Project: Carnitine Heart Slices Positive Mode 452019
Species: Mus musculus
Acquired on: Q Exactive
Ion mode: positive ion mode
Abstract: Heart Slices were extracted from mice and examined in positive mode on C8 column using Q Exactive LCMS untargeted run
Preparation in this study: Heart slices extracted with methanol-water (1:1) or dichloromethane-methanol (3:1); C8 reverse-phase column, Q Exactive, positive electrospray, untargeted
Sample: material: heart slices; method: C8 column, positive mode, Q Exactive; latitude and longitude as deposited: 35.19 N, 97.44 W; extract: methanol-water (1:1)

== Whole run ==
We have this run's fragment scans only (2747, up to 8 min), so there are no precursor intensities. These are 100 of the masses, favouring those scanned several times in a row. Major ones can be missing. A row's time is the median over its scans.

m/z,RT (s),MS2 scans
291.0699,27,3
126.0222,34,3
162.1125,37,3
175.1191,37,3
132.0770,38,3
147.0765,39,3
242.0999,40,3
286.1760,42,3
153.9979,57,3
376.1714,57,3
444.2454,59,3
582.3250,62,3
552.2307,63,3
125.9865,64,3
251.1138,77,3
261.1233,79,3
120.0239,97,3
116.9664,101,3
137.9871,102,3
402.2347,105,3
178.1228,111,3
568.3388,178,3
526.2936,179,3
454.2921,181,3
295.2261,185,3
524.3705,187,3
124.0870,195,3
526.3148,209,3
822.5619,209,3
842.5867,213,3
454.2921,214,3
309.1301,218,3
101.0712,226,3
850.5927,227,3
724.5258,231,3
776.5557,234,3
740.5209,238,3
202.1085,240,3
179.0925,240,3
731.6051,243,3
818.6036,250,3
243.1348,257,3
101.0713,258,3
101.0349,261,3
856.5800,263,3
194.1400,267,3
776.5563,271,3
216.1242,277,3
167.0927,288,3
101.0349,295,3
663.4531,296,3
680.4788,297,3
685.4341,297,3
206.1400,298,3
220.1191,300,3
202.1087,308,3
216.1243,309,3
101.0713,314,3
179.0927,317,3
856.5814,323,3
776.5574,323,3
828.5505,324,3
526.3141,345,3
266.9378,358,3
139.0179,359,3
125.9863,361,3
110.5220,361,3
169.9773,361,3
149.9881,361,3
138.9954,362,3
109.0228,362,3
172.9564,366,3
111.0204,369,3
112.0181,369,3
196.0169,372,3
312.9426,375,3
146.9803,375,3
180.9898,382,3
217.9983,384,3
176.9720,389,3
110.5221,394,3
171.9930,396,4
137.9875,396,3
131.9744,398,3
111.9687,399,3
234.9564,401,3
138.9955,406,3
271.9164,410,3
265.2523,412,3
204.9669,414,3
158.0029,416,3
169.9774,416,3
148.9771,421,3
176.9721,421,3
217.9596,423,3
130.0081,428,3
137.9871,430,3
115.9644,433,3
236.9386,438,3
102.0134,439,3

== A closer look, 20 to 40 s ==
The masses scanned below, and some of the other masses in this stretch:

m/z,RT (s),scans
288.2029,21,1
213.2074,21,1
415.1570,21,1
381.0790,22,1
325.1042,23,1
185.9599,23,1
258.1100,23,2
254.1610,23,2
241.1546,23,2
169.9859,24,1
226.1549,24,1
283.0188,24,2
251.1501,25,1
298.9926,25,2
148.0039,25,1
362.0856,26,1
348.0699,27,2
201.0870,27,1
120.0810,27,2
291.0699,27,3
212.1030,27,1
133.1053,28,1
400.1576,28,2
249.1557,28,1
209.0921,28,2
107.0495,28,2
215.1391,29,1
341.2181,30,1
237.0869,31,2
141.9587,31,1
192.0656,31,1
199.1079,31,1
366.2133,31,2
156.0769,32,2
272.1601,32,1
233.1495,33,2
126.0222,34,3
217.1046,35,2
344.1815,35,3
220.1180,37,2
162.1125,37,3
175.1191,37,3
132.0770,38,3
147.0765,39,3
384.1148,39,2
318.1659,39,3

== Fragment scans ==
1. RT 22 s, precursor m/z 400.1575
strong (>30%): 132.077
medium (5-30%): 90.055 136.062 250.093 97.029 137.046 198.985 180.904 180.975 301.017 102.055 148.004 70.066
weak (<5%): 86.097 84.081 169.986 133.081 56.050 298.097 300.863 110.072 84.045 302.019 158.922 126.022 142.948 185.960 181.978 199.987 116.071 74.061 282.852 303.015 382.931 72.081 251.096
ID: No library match. No confident formula. Small ions: 102.055 C4H8NO2+, 97.029 C5H5O2+, 90.055 C3H8NO2+, 70.066 C4H8N+.

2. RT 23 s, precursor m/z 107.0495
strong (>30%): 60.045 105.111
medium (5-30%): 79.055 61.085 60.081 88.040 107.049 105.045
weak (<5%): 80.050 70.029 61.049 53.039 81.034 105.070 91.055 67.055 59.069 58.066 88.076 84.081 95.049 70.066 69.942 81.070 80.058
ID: Ion formula probably C7H7O+. May be an in-source fragment. Some main peaks are unassigned, so the spectrum may be mixed.

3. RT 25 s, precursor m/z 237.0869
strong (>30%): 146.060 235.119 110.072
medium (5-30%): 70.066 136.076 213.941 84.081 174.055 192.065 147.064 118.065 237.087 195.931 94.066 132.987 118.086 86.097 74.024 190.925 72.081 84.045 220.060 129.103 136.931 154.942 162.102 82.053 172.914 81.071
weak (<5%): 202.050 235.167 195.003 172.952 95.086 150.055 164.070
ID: [M+H]+ of C11H12N2O4; best candidate, uncertain: Formylkynurenine, NC(CC(=O)c1ccccc1NC=O)C(=O)O. Estimated probability 0.58.
Peaks:
237.087: C11H13N2O4+ precursor
220.060: C11H10NO4+ loss of NH3
202.050: C11H8NO3+ loss of H2O + NH3
192.065: C10H10NO3+ loss of CH3NO
174.055: C10H8NO2+ loss of CH5NO2
146.060: C9H8NO+ loss of C2H5NO3
136.076: C8H10NO+
118.065: C8H8N+
94.066: C6H8N+
84.081: C5H10N+
84.045: C4H6NO+
81.071: C6H9+
74.024: C2H4NO2+
70.066: C4H8N+
Candidates for C11H12N2O4 [M+H]+, with the chance of each:
0.58 Formylkynurenine, NC(CC(=O)c1ccccc1NC=O)C(=O)O
0.04 4-(2-aminophenyl)-2-formamido-4-oxobutanoic acid, Nc1ccccc1C(=O)CC(NC=O)C(=O)O
0.38 other

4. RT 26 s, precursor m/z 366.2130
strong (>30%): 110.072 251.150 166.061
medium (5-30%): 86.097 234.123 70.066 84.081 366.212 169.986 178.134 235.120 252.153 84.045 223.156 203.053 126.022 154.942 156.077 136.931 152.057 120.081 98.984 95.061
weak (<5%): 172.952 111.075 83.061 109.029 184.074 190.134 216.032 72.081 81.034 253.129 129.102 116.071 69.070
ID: Tentatively CCC(C)C(N)C(=O)NC(Cc1cnc[nH]1)C(=O)N1CCCC1C(=O)O or a related isomer (C17H27N5O4, [M+H]+). Estimated probability 0.52.
Peaks:
366.212: C17H28N5O4+ precursor
251.150: C12H19N4O2+
235.120: C11H15N4O2+
234.123: C12H16N3O2+
223.156: C11H19N4O+
190.134: C11H16N3+
178.134: C10H16N3+
166.061: C7H8N3O2+
156.077: C6H10N3O2+
152.057: C5H6N5O+
120.081: C8H10N+
110.072: C5H8N3+
109.029: C6H5O2+
95.061: C5H7N2+
86.097: C5H12N+
84.081: C5H10N+
84.045: C4H6NO+
83.061: C4H7N2+
72.081: C4H10N+
70.066: C4H8N+
Candidates for C17H27N5O4 [M+H]+, with the chance of each:
0.21 CCC(C)C(N)C(=O)NC(Cc1cnc[nH]1)C(=O)N1CCCC1C(=O)O
0.04 CC(C)CC(N)C(=O)NC(Cc1cnc[nH]1)C(=O)N1CCCC1C(=O)O
0.75 other

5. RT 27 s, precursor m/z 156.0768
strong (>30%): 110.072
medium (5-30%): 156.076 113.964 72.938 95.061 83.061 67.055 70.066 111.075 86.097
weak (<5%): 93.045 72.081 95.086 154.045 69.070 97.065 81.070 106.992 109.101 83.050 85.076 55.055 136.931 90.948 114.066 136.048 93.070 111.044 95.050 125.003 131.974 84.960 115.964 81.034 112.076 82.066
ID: Likely histidine, NC(Cc1c[nH]cn1)C(=O)O (C6H9N3O2, [M+H]+). Estimated probability 0.86. Likely class: Carboxylic acids and derivatives.
Peaks:
156.076: C6H10N3O2+ precursor
110.072: C5H8N3+ histidine immonium
95.061: C5H7N2+ loss of CH3NO2
93.045: C5H5N2+ loss of CH5NO2
83.061: C4H7N2+ (*Cc1c[nH]cn1)
72.081: C4H10N+ loss of C2N2O2
70.066: C4H8N+ loss of C2H2N2O2
67.055: C5H7+ loss of CH3N3O2
Candidates for C6H9N3O2 [M+H]+, with the chance of each:
0.86 histidine, NC(Cc1c[nH]cn1)C(=O)O
0.14 other

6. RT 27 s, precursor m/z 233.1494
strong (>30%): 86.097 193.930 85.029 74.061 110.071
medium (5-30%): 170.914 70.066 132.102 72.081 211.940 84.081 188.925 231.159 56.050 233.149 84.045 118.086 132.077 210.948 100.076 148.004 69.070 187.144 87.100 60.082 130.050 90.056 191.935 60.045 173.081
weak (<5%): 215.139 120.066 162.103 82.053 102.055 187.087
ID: Composition C10H21N2O4+; not identified further. Estimated probability 1.00. Likely class: Carboxylic acids and derivatives.
Peaks:
233.149: C10H21N2O4+ precursor
215.139: C10H19N2O3+ loss of H2O
187.144: C9H19N2O2+ loss of CH2O2
173.081: C8H13O4+ loss of C2H8N2
132.102: C6H14NO2+
130.050: C5H8NO3+
120.066: C4H10NO3+
118.086: C5H12NO2+
102.055: C4H8NO2+
100.076: C5H10NO+
90.056: C3H8NO2+
86.097: C5H12N+
85.029: C4H5O2+
84.081: C5H10N+
84.045: C4H6NO+
74.061: C3H8NO+
72.081: C4H10N+
70.066: C4H8N+
69.070: C5H9+
60.082: C3H10N+
60.045: C2H6NO+
56.050: C3H6N+

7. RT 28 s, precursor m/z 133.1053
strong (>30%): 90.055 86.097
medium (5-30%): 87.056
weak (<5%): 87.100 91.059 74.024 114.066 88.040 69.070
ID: Ion C6H14NO2+, likely [M+H]+ of C6H13NO2; structure open. Estimated probability 0.92. Likely class: Carboxylic acids and derivatives. The selected precursor is its M+1 isotope peak.

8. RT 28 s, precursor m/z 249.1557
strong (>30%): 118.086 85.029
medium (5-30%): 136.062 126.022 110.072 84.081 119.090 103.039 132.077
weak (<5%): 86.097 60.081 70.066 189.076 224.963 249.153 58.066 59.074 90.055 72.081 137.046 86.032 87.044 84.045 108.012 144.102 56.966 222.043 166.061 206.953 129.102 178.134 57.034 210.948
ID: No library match. Ranked ion formulas (unconfirmed): C9H21N4O4+ 0.11. Small ions: 118.086 C5H12NO2+, 84.081 C5H10N+.

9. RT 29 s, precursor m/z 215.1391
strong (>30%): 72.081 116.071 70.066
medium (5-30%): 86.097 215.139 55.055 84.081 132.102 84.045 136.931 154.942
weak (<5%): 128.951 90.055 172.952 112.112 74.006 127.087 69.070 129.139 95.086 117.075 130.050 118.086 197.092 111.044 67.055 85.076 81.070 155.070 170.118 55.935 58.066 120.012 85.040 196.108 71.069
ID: C10H18N2O3, [M+H]+: Valylproline or an isomer (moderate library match). CC(C)C(N)C(=O)N1CCCC1C(=O)O. Belongs to Organic acids and derivatives > Carboxylic acids and derivatives.
Peaks:
215.139: C10H19N2O3+ precursor
127.087: C6H11N2O+ loss of C4H8O2
118.086: C5H12NO2+ loss of C5H7NO
116.071: C5H10NO2+ loss of C5H9NO
86.097: C5H12N+
84.081: C5H10N+
84.045: C4H6NO+
72.081: C4H10N+
70.066: C4H8N+
55.055: C4H7+

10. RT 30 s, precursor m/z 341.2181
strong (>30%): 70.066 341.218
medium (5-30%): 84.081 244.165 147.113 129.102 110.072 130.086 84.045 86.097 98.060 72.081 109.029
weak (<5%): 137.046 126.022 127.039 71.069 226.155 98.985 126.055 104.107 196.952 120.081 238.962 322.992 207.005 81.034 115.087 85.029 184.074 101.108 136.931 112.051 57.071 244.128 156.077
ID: [M+H]+ of C16H28N4O4. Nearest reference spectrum prolylprolyllysine, NCCCCC(NC(=O)C1CCCN1C(=O)C1CCCN1)C(=O)O; the fit is partial, so an isomer is as likely. Class: Organic Polymers > Polypeptides.
Peaks:
341.218: C16H29N4O4+ precursor
244.165: C11H22N3O3+ loss of C5H7NO
226.155: C11H20N3O2+
156.077: C6H10N3O2+
147.113: C6H15N2O2+
130.086: C6H12NO2+
129.102: C6H13N2O+
127.039: C6H7O3+
126.055: C6H8NO2+
120.081: C8H10N+
110.072: C5H8N3+
101.108: C5H13N2+
98.060: C5H8NO+
86.097: C5H12N+
85.029: C4H5O2+
84.081: C5H10N+
84.045: C4H6NO+
72.081: C4H10N+
70.066: C4H8N+

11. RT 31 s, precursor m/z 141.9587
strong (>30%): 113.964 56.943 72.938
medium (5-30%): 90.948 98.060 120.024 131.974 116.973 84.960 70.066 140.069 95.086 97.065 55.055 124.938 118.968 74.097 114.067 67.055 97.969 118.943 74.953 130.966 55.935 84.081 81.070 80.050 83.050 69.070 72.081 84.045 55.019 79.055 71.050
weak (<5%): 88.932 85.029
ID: Probably not a sample metabolite as such: iron adduct ion, FeC3H4NO2+. Estimated probability 0.97.

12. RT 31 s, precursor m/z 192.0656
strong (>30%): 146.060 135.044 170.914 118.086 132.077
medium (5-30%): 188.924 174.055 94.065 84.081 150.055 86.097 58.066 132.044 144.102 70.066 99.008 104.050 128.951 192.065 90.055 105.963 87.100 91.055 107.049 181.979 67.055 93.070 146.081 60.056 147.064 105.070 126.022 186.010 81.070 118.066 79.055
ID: Composition C10H10NO3+; not identified further. Estimated probability 0.96.
Peaks:
192.065: C10H10NO3+ precursor
174.055: C10H8NO2+ loss of H2O
150.055: C8H8NO2+ loss of C2H2O
146.060: C9H8NO+ loss of CH2O2
135.044: C8H7O2+ loss of C2H3NO
132.044: C8H6NO+ loss of C2H4O2
118.066: C8H8N+ loss of C2H2O3
107.049: C7H7O+ loss of C3H3NO2
105.070: C8H9+ loss of C2HNO3
104.050: C7H6N+ loss of C3H4O3
99.008: C4H3O3+ loss of C6H7N
94.065: C6H8N+ loss of C4H2O3
93.070: C7H9+ loss of C3HNO3
91.055: C7H7+
79.055: C6H7+
67.055: C5H7+

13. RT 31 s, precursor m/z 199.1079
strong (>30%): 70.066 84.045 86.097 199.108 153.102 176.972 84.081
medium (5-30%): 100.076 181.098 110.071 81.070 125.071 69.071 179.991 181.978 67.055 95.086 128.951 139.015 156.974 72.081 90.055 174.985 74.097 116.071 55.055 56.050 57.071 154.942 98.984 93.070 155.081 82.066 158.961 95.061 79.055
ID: Composition C9H15N2O3+; not identified further. Estimated probability 0.98.
Peaks:
199.108: C9H15N2O3+ precursor
181.098: C9H13N2O2+ loss of H2O
155.081: C7H11N2O2+ loss of C2H4O
153.102: C8H13N2O+ loss of CH2O2
125.071: C6H9N2O+ loss of C3H6O2
116.071: C5H10NO2+ loss of C4H5NO
100.076: C5H10NO+ loss of C4H5NO2
95.086: C7H11+
95.061: C5H7N2+
93.070: C7H9+
90.055: C3H8NO2+
86.097: C5H12N+
84.081: C5H10N+
84.045: C4H6NO+
82.066: C5H8N+
81.070: C6H9+
79.055: C6H7+
74.097: C4H12N+
72.081: C4H10N+
70.066: C4H8N+
69.071: C5H9+
67.055: C5H7+
57.071: C4H9+
56.050: C3H6N+
55.055: C4H7+

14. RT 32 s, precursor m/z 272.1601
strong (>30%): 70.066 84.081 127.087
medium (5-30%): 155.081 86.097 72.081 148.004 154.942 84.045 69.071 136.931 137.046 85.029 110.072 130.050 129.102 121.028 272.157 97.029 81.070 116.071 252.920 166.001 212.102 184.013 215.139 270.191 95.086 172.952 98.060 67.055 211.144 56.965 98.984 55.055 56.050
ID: Ion C12H22N3O4+, likely [M+H]+ of C12H21N3O4; structure open. Estimated probability 0.98.
Peaks:
215.139: C10H19N2O3+ loss of C2H3NO
211.144: C11H19N2O2+ loss of CH3NO2
155.081: C7H11N2O2+
130.050: C5H8NO3+
129.102: C6H13N2O+
127.087: C6H11N2O+
121.028: C7H5O2+
116.071: C5H10NO2+
110.072: C5H8N3+
98.060: C5H8NO+
97.029: C5H5O2+
95.086: C7H11+
86.097: C5H12N+
85.029: C4H5O2+
84.081: C5H10N+
84.045: C4H6NO+
81.070: C6H9+
72.081: C4H10N+
70.066: C4H8N+
69.071: C5H9+
67.055: C5H7+
56.050: C3H6N+
55.055: C4H7+
Candidates for C12H21N3O4 [M+H]+, with the chance of each:
0.06 Gly-Val-Pro, CC(C)C(NC(=O)CN)C(=O)N1CCCC1C(=O)O
0.04 Gly-Pro-Val, CC(C)C(NC(=O)C1CCCN1C(=O)CN)C(=O)O
0.90 other

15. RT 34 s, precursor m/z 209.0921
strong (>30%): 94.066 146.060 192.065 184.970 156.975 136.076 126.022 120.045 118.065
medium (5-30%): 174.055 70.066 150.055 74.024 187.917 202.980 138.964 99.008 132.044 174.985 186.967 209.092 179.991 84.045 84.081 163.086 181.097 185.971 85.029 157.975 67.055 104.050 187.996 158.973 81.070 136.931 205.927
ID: C10H12N2O3, seen as [M+H]+; assigned to Kynurenine, Nc1ccccc1C(=O)CC(N)C(=O)O. Estimated probability 0.95. Likely class: Organooxygen compounds.
Peaks:
209.092: C10H13N2O3+ precursor
192.065: C10H10NO3+ loss of NH3
174.055: C10H8NO2+ loss of H2O + NH3
163.086: C9H11N2O+ loss of CH2O2
150.055: C8H8NO2+ loss of C2H5NO
146.060: C9H8NO+ loss of CH5NO2
136.076: C8H10NO+ (*CC(=O)c1ccccc1N)
132.044: C8H6NO+ loss of C2H7NO2
120.045: C7H6NO+ (*C(=O)c1ccccc1N)
118.065: C8H8N+ loss of C2H5NO3
104.050: C7H6N+
99.008: C4H3O3+
94.066: C6H8N+ (*c1ccccc1N)
85.029: C4H5O2+
84.081: C5H10N+
84.045: C4H6NO+
81.070: C6H9+
74.024: C2H4NO2+
70.066: C4H8N+
67.055: C5H7+
Candidates for C10H12N2O3 [M+H]+, with the chance of each:
0.95 Kynurenine, Nc1ccccc1C(=O)CC(N)C(=O)O
0.05 other

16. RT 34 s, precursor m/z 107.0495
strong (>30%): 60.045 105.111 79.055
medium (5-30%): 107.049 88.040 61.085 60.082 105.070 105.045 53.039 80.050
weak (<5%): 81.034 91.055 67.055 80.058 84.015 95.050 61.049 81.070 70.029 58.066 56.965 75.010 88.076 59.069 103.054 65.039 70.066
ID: Composition C7H7O+; not identified further. May be an in-source fragment. Some main peaks are unassigned, so the spectrum may be mixed.

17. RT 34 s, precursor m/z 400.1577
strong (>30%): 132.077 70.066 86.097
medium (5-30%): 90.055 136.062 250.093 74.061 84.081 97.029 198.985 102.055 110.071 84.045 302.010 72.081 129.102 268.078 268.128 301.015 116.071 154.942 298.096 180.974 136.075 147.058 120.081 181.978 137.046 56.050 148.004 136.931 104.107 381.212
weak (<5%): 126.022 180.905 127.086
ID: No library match. No confident formula. Small ions: 120.081 C8H10N+, 116.071 C5H10NO2+, 110.071 C5H8N3+, 104.107 C5H14NO+, 102.055 C4H8NO2+, 97.029 C5H5O2+, 90.055 C3H8NO2+, 86.097 C5H12N+, 84.081 C5H10N+, 84.045 C4H6NO+, 74.061 C3H8NO+, 72.081 C4H10N+, 70.066 C4H8N+, 56.050 C3H6N+.

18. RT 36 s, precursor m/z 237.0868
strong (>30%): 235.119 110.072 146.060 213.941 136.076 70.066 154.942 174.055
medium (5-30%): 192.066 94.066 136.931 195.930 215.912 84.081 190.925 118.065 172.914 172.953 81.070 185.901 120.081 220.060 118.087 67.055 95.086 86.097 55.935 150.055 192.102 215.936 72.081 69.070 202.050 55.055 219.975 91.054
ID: Composition C11H13N2O4+; not identified further.

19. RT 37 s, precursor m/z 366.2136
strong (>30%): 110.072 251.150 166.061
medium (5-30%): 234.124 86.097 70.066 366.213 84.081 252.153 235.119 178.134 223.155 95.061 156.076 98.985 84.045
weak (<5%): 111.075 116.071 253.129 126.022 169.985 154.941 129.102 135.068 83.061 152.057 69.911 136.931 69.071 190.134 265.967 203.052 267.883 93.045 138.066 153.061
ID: Tentatively CCC(C)C(N)C(=O)NC(Cc1cnc[nH]1)C(=O)N1CCCC1C(=O)O or a related isomer (C17H27N5O4, [M+H]+). Estimated probability 0.52.
Peaks:
366.213: C17H28N5O4+ precursor
251.150: C12H19N4O2+
235.119: C11H15N4O2+
234.124: C12H16N3O2+
223.155: C11H19N4O+
178.134: C10H16N3+
166.061: C7H8N3O2+
156.076: C6H10N3O2+
129.102: C6H13N2O+
116.071: C5H10NO2+
110.072: C5H8N3+
95.061: C5H7N2+
86.097: C5H12N+
84.081: C5H10N+
84.045: C4H6NO+
70.066: C4H8N+
Candidates for C17H27N5O4 [M+H]+, with the chance of each:
0.22 CCC(C)C(N)C(=O)NC(Cc1cnc[nH]1)C(=O)N1CCCC1C(=O)O
0.04 CC(C)CC(N)C(=O)NC(Cc1cnc[nH]1)C(=O)N1CCCC1C(=O)O
0.74 other

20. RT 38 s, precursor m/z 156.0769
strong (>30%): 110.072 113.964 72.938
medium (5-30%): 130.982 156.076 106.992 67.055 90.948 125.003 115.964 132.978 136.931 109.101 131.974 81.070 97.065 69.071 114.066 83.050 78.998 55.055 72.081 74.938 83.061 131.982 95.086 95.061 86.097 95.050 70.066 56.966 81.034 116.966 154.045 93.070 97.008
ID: C6H9N3O2, seen as [M+H]+; assigned to histidine, NC(Cc1c[nH]cn1)C(=O)O. Some main peaks are unassigned, so the spectrum may be mixed.

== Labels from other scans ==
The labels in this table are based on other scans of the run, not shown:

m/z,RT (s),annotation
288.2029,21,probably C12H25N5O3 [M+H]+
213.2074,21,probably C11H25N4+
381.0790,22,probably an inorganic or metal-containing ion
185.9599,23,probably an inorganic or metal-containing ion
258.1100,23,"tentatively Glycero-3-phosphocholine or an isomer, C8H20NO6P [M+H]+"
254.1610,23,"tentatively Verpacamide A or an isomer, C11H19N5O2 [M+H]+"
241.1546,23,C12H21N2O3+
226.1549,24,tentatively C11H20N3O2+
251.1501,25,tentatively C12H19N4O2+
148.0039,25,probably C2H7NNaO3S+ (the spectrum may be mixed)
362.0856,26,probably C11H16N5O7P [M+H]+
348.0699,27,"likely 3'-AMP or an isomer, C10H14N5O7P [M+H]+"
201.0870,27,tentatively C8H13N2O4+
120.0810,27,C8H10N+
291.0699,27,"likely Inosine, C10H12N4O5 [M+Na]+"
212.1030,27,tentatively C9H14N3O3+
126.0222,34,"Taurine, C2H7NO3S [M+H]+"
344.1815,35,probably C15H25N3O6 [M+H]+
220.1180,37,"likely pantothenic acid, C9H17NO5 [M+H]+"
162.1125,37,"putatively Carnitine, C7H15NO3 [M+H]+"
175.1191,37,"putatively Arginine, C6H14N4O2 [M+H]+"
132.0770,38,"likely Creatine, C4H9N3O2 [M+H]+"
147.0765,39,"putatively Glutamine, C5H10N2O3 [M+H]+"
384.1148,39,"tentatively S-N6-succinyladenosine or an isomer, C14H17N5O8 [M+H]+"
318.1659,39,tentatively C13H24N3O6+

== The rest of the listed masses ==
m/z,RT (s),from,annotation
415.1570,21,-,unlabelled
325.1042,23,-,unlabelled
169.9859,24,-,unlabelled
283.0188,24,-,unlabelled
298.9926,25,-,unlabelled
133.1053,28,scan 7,perhaps an isotope peak of C6H14NO2+
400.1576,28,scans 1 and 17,unlabelled
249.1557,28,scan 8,unlabelled
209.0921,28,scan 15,"Kynurenine, C10H12N2O3 [M+H]+"
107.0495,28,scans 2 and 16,tentatively C7H7O+ (the spectrum may be mixed)
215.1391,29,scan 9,"tentatively Valylproline or an isomer, C10H18N2O3 [M+H]+"
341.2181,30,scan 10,"tentatively prolylprolyllysine or an isomer, C16H28N4O4 [M+H]+"
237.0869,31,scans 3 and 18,"tentatively Formylkynurenine, C11H12N2O4 [M+H]+"
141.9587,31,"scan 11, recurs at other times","probably an iron adduct ion (perhaps background, or a peak's tail)"
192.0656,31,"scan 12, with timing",probably [M+H-NH3]+ of the molecule that gives 209.0921 (Kynurenine)
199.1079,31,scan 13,C9H15N2O3+
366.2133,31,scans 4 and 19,"tentatively CCC(C)C(N)C(=O)NC(Cc1cnc[nH]1)C(=O)N1CCCC1C(=O)O or an isomer, C17H27N5O4 [M+H]+"
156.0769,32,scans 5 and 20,"likely histidine, C6H9N3O2 [M+H]+"
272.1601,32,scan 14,probably C12H21N3O4 [M+H]+
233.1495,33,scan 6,C10H21N2O4+
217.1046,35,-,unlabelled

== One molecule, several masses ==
- At 28 s, 2 masses probably come from one molecule, Kynurenine (C10H12N2O3): 209.0921 [M+H]+ and 192.0656 [M+H-NH3]+.